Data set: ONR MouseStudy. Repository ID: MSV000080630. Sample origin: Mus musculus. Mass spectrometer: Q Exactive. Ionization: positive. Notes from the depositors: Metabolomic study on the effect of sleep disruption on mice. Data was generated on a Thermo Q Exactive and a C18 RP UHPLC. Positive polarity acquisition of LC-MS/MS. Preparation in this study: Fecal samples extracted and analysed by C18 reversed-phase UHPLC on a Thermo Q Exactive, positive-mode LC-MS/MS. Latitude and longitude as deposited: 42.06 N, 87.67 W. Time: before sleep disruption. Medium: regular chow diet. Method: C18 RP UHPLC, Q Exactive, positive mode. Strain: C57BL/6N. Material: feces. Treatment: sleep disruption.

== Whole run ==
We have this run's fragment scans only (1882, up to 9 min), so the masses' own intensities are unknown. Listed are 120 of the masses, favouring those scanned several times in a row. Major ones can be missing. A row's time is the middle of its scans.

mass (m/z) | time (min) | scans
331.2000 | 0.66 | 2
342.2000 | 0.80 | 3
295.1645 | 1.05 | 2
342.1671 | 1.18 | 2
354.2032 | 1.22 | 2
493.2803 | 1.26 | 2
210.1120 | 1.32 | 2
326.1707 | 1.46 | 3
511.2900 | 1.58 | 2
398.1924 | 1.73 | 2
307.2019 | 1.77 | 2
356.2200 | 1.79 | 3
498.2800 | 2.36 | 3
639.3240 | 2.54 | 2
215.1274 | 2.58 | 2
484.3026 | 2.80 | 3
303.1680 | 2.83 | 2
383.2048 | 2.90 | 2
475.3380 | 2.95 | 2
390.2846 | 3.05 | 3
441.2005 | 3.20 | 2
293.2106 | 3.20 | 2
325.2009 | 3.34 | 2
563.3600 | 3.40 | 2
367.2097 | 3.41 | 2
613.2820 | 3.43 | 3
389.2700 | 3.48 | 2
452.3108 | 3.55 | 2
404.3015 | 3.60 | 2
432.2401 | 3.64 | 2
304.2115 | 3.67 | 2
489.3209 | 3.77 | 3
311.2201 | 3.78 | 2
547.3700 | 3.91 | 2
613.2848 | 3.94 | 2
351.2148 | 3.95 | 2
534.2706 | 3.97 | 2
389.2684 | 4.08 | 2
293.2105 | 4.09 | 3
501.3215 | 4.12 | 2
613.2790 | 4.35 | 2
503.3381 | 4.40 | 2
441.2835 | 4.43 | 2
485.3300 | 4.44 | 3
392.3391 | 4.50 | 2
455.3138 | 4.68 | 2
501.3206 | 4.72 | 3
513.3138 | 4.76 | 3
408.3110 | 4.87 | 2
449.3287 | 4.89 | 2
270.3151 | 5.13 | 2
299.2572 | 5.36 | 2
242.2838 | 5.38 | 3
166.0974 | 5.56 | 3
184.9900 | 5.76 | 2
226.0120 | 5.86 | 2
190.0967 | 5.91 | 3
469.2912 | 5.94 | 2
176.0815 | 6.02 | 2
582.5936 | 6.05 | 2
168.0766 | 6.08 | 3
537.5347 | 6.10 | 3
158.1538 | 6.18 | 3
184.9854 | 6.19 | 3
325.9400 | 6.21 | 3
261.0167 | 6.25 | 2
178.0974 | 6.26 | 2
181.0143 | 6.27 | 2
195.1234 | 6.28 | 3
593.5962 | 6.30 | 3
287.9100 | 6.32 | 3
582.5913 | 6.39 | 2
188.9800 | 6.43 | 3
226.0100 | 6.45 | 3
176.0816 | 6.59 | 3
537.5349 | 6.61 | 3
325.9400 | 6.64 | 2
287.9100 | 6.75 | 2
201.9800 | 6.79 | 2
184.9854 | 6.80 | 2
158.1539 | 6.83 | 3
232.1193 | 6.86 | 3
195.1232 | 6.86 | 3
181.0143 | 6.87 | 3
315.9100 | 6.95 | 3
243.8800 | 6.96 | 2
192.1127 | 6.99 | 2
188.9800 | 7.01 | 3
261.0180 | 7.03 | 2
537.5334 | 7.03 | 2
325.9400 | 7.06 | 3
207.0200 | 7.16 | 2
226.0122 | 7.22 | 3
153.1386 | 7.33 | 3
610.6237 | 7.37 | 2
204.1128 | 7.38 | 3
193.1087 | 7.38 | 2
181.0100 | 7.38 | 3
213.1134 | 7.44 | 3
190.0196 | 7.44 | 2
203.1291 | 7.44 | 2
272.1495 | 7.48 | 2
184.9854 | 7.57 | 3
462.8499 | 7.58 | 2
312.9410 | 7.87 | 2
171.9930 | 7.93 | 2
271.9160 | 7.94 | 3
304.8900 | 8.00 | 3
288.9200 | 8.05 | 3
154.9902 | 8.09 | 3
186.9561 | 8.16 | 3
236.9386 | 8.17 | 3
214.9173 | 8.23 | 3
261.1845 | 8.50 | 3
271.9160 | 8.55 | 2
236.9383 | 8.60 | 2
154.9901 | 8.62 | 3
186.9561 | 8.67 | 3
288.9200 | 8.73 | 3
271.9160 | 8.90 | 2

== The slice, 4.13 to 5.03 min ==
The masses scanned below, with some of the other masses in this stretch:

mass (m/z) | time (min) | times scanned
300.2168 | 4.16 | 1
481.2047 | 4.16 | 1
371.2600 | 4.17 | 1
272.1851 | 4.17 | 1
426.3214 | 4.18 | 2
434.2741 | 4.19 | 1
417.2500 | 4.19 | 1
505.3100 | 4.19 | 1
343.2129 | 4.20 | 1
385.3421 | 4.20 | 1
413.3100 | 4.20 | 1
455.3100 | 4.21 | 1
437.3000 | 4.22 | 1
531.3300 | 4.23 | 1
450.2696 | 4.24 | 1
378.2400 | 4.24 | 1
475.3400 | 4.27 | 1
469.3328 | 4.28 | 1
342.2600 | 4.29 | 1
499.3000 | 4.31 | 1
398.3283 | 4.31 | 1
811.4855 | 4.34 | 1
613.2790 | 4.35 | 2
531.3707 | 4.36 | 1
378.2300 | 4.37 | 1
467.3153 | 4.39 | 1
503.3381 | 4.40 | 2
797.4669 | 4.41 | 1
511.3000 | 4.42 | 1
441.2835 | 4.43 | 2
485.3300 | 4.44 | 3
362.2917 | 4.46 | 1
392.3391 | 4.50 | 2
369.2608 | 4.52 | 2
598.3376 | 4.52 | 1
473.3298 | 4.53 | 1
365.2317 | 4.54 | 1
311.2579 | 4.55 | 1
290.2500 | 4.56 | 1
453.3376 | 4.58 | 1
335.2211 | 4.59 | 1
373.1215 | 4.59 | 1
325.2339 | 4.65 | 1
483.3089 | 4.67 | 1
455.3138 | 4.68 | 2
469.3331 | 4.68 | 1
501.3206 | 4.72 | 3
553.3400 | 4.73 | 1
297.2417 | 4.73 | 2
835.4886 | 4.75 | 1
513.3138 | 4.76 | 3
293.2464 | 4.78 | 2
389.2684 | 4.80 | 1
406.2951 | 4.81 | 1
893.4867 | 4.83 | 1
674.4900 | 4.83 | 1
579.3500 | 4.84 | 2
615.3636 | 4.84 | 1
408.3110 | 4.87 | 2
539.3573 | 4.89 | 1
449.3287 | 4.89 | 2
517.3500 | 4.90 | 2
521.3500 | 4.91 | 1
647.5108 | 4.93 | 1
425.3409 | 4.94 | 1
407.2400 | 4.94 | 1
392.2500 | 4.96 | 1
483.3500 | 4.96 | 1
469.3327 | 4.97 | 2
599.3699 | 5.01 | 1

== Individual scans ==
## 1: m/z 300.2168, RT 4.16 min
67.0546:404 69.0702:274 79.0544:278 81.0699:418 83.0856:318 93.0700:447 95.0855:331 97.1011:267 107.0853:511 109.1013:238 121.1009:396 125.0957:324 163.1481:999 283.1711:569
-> Likely formula C16H26O4 ([M+NH4]+, ion C16H30NO4+). (p = 0.98)

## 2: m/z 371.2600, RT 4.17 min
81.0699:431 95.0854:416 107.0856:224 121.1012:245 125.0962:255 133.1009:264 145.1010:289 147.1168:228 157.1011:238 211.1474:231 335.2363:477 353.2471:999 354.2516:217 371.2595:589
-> Level 3: related to the [M+H-H2O]+ ion of ChenoDeoxyCholic acid, CC(CCC(=O)O)C1CCC2C3C(O)CC4CC(O)CCC4(C)C3CCC12C, with -H4 (-4.0313 Da). That gives C24H35O3+. Treat the relationship as a lead only.

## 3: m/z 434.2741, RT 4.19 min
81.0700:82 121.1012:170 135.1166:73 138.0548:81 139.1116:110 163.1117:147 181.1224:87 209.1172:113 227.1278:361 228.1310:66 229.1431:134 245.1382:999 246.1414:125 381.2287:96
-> Likely formula C21H36O8 ([M+NH4]+, ion C21H40NO8+). (p = 0.91)

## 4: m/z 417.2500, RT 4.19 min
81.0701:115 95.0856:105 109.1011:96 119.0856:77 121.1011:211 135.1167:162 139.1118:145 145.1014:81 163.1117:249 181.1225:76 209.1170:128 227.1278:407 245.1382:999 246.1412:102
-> Elutes with scan 3, and together they fit one molecule, C21H36O8, as [M+NH4]+ there and [M+H]+ here. That would make the ion C21H37O8+.
Candidates for C21H36O8 [M+H]+, with the chance of each: 4-O-Methylbotcinolide, CCCCC(O)C=CC(=O)OC1C(C)OC(=O)C(C)C(O)C(C)(OC)C(O)C1C (13%) | CCCCC(O)C=CC(=O)OC1C(C)OC(C)(C(O)C(C)C(=O)OC)C(O)C1C (7%) | CCCCCC(O)C=CC(=O)OC1C(C)OC(C)(C(O)C(C)C(=O)O)C(O)C1C (in silico) (4%) | not listed (76%)

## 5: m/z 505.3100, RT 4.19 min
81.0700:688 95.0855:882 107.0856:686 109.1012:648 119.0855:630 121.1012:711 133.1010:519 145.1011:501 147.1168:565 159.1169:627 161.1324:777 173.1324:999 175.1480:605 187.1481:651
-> Small ions: 161.1324 C12H17+, 109.1012 C8H13+, 107.0856 C8H11+, 95.0855 C7H11+, 81.0700 C6H9+. Formula candidates: C28H45N2O4S+, score 0.13.

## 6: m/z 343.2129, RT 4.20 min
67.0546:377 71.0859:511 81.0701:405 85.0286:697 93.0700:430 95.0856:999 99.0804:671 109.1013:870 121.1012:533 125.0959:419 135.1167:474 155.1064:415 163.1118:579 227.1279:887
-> Ion formula C18H31O6+; adduct and structure open. (p = 0.92)

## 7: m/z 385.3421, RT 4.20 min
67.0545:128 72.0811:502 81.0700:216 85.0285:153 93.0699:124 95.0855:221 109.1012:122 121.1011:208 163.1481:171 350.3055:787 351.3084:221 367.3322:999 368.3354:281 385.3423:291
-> Likely formula C22H44N2O3 ([M+H]+, ion C22H45N2O3+). (p = 0.95)

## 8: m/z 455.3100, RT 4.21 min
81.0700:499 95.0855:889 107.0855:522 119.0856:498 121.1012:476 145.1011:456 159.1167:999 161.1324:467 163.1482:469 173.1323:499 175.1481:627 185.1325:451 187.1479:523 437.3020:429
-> Fragments: 175.1481 C13H19+, 159.1167 C12H15+, 95.0855 C7H11+. Ion formula C29H43O4+; adduct and structure open. (p = 1.00)

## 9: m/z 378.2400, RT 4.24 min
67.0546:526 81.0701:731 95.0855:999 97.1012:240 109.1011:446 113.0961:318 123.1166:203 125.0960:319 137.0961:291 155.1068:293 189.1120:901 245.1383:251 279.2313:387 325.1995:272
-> Small ions: 109.1011 C8H13+, 97.1012 C7H13+, 95.0855 C7H11+, 81.0701 C6H9+, 67.0546 C5H7+. Formula candidates: C18H37NO5P+, score 0.29.

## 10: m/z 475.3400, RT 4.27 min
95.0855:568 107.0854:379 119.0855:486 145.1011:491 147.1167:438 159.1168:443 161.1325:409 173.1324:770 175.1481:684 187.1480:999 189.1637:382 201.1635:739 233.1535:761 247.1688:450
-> Peaks explained: 187.1480 C14H19+, 173.1324 C13H17+. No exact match. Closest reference: ilexgeninA, CC1CCC2(C(=O)O)CCC3(C)C(=CCC4C5(C)CCC(O)C(C)(C(=O)O)C5CCC43C)C2C1(C)O ([M+H]+ 503.3367), shifted by -27.9949 (-CO). That gives C29H46O5 ([M+H]+). The link is tentative.

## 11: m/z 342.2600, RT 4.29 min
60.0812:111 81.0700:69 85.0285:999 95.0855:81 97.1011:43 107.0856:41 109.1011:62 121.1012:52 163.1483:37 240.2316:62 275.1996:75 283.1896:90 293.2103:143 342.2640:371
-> Peaks explained: 293.2103 C18H29O3+, 85.0285 C4H5O2+, 60.0812 C3H10N+. Tentative composition C19H36NO4+. (p = 0.80)

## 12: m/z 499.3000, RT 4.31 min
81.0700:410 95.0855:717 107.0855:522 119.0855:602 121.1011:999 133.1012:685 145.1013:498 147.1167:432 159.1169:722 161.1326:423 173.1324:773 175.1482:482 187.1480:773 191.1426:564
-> Fragment formulas: 187.1480 C14H19+, 173.1324 C13H17+, 159.1169 C12H15+. Ion formula C30H43O6+; adduct and structure open. (p = 1.00) Class: Prenol lipids.

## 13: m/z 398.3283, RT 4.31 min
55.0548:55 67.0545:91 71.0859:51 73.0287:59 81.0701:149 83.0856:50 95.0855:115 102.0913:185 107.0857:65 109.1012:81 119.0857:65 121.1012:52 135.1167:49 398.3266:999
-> Ion formula C23H44NO4+; adduct and structure open. (p = 0.97)

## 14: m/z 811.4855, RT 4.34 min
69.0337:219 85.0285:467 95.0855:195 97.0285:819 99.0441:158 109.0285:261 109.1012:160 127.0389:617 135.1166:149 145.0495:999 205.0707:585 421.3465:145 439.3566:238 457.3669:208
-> Fragments: 145.0495 C6H9O4+, 97.0285 C5H5O2+. Likely formula C43H70O14 ([M+H]+, ion C43H71O14+). (p = 0.99) Class: Prenol lipids.

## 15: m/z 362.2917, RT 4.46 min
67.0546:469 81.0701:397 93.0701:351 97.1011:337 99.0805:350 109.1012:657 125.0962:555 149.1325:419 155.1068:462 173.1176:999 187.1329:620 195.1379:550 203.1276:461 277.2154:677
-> Likely formula C19H36O5 ([M+NH4]+, ion C19H40NO5+). (p = 0.98) Class: Fatty Acyls.

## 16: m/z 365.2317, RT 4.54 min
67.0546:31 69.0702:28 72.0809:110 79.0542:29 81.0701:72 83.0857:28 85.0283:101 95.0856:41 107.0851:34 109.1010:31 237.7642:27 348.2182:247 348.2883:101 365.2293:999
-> Tentative composition C21H33O5+. The call may need more than this one scan.

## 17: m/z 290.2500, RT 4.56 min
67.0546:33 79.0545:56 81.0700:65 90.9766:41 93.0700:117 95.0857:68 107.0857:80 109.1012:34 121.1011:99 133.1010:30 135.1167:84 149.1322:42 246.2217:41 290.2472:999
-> Tentative composition C19H32NO+. (p = 0.79)

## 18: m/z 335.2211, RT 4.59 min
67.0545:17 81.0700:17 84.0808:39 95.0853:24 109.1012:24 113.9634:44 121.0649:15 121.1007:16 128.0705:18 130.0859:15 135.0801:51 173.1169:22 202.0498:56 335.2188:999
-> Small ions: 109.1012 C8H13+, 95.0853 C7H11+, 84.0808 C5H10N+, 81.0700 C6H9+, 67.0545 C5H7+.

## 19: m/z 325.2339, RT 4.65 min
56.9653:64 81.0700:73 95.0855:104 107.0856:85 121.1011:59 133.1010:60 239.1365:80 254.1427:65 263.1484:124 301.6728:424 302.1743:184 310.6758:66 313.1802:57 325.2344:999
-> Ion formula C17H34NaO4+; adduct and structure open. This ion alone may not settle the call.

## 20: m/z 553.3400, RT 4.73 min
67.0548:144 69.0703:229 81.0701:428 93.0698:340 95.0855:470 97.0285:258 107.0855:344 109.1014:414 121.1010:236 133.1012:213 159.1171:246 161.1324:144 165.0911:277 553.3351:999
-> Small ions: 109.1014 C8H13+, 107.0855 C8H11+, 95.0855 C7H11+, 93.0698 C7H9+, 81.0701 C6H9+.

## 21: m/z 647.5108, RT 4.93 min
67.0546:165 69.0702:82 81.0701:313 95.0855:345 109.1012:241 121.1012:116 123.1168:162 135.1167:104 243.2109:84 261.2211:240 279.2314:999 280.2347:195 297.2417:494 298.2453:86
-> Small ions: 123.1168 C9H15+, 109.1012 C8H13+, 95.0855 C7H11+, 81.0701 C6H9+, 67.0546 C5H7+. Formula candidates: C36H71O9+, score 0.45.

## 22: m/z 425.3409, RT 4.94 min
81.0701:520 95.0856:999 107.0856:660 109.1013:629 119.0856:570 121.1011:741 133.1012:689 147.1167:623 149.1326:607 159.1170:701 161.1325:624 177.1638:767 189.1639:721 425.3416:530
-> Small ions: 159.1170 C12H15+, 133.1012 C10H13+, 109.1013 C8H13+, 107.0856 C8H11+, 95.0856 C7H11+.

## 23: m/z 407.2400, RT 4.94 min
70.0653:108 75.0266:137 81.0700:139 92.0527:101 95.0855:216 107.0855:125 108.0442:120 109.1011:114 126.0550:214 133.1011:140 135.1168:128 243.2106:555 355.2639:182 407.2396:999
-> Small ions: 135.1168 C10H15+, 133.1011 C10H13+, 107.0855 C8H11+, 95.0855 C7H11+, 81.0700 C6H9+.

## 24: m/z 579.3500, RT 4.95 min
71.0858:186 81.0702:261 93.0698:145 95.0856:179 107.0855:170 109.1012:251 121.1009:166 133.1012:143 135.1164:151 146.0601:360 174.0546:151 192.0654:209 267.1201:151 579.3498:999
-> Small ions: 109.1012 C8H13+, 107.0855 C8H11+, 95.0856 C7H11+, 81.0702 C6H9+, 71.0858 C5H11+.

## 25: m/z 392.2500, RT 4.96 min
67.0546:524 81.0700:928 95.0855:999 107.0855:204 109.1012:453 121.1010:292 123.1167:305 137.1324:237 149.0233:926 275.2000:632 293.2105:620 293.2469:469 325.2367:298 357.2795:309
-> Tentative composition C19H38NO5S+. This scan alone may not settle the call. (p = 0.60)

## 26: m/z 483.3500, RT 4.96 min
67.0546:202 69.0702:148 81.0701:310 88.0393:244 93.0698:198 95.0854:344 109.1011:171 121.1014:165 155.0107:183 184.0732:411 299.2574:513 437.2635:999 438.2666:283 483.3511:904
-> Small ions: 95.0854 C7H11+, 93.0698 C7H9+, 88.0393 C3H6NO2+, 81.0701 C6H9+, 67.0546 C5H7+.

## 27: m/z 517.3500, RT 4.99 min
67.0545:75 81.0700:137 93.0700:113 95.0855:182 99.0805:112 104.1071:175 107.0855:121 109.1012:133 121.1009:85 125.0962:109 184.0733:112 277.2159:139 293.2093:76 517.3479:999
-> Small ions: 109.1012 C8H13+, 107.0855 C8H11+, 104.1071 C5H14NO+, 95.0855 C7H11+, 81.0700 C6H9+.

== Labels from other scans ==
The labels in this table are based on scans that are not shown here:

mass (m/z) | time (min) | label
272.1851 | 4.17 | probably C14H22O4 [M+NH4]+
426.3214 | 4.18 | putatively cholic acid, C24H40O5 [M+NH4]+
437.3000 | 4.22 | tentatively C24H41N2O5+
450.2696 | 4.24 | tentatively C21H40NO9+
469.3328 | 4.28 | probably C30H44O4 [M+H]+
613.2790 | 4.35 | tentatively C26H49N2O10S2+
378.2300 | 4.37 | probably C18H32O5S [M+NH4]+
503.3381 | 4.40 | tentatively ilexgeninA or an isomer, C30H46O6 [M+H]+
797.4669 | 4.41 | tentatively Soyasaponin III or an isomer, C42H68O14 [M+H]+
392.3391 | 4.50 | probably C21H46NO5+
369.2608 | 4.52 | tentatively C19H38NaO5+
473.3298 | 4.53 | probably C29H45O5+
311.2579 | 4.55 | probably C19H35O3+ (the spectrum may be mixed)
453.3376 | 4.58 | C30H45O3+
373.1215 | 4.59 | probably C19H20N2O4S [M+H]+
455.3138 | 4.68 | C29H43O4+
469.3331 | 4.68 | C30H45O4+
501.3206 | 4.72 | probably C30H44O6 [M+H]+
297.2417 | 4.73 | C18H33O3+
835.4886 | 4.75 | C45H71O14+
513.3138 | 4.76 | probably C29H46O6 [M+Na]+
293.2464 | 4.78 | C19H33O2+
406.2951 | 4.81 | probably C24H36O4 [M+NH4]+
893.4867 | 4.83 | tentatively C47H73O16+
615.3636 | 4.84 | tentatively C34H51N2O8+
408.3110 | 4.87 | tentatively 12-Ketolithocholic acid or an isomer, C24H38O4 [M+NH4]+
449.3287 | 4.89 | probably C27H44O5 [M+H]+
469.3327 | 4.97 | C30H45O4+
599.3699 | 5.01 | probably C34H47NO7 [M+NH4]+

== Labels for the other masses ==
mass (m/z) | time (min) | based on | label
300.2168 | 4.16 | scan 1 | probably C16H26O4 [M+NH4]+
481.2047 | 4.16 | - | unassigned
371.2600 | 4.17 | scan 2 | C24H35O3+
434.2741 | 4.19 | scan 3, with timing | probably [M+NH4]+ of the molecule that gives 417.2500 (C21H36O8)
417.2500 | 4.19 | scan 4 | probably C21H36O8 [M+H]+
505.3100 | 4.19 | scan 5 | unassigned
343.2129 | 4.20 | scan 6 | C18H31O6+
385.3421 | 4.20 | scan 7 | probably C22H44N2O3 [M+H]+
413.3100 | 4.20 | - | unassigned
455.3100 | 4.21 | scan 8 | C29H43O4+
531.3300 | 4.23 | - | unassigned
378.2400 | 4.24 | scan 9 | unassigned
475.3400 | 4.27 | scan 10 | probably C29H46O5 [M+H]+
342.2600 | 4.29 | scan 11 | tentatively C19H36NO4+
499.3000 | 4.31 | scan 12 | C30H43O6+
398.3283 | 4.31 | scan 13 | C23H44NO4+
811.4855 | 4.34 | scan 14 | probably C43H70O14 [M+H]+
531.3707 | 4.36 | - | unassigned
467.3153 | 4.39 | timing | probably [M+H-2H2O]+ of the molecule that gives 503.3381 (tentatively ilexgeninA or an isomer)
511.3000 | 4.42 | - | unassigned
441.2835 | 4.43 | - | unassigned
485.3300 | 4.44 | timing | probably [M+H-H2O]+ of the molecule that gives 503.3381 (tentatively ilexgeninA or an isomer)
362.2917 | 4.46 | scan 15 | probably C19H36O5 [M+NH4]+
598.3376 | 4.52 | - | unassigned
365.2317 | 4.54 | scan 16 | tentatively C21H33O5+
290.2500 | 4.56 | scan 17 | tentatively C19H32NO+
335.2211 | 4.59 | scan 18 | unassigned
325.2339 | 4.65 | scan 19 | probably C17H34NaO4+
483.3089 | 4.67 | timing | probably [M+H-H2O]+ of the molecule that gives 501.3206 (C30H44O6)
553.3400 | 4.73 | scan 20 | unassigned
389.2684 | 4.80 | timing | probably [M+H]+ of the molecule that gives 406.2951 (C24H36O4)
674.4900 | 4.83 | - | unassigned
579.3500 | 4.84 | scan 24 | unassigned
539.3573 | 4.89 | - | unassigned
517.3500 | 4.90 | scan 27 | unassigned
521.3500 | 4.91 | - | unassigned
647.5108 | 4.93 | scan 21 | unassigned
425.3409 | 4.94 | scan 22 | unassigned
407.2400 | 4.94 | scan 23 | unassigned
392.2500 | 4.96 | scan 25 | tentatively C19H38NO5S+
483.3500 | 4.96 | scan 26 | unassigned

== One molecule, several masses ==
- At 4.19 min, 2 masses probably come from one molecule, C21H36O8: 417.2500 [M+H]+ and 434.2741 [M+NH4]+.
- At 4.40 min, 3 masses probably come from one molecule, tentatively ilexgeninA or an isomer (C30H46O6): 503.3381 [M+H]+, 485.3300 [M+H-H2O]+ and 467.3153 [M+H-2H2O]+.
- At 4.72 min, 2 masses probably come from one molecule, C30H44O6: 501.3206 [M+H]+ and 483.3089 [M+H-H2O]+.
- At 4.81 min, 2 masses probably come from one molecule, C24H36O4: 406.2951 [M+NH4]+ and 389.2684 [M+H]+.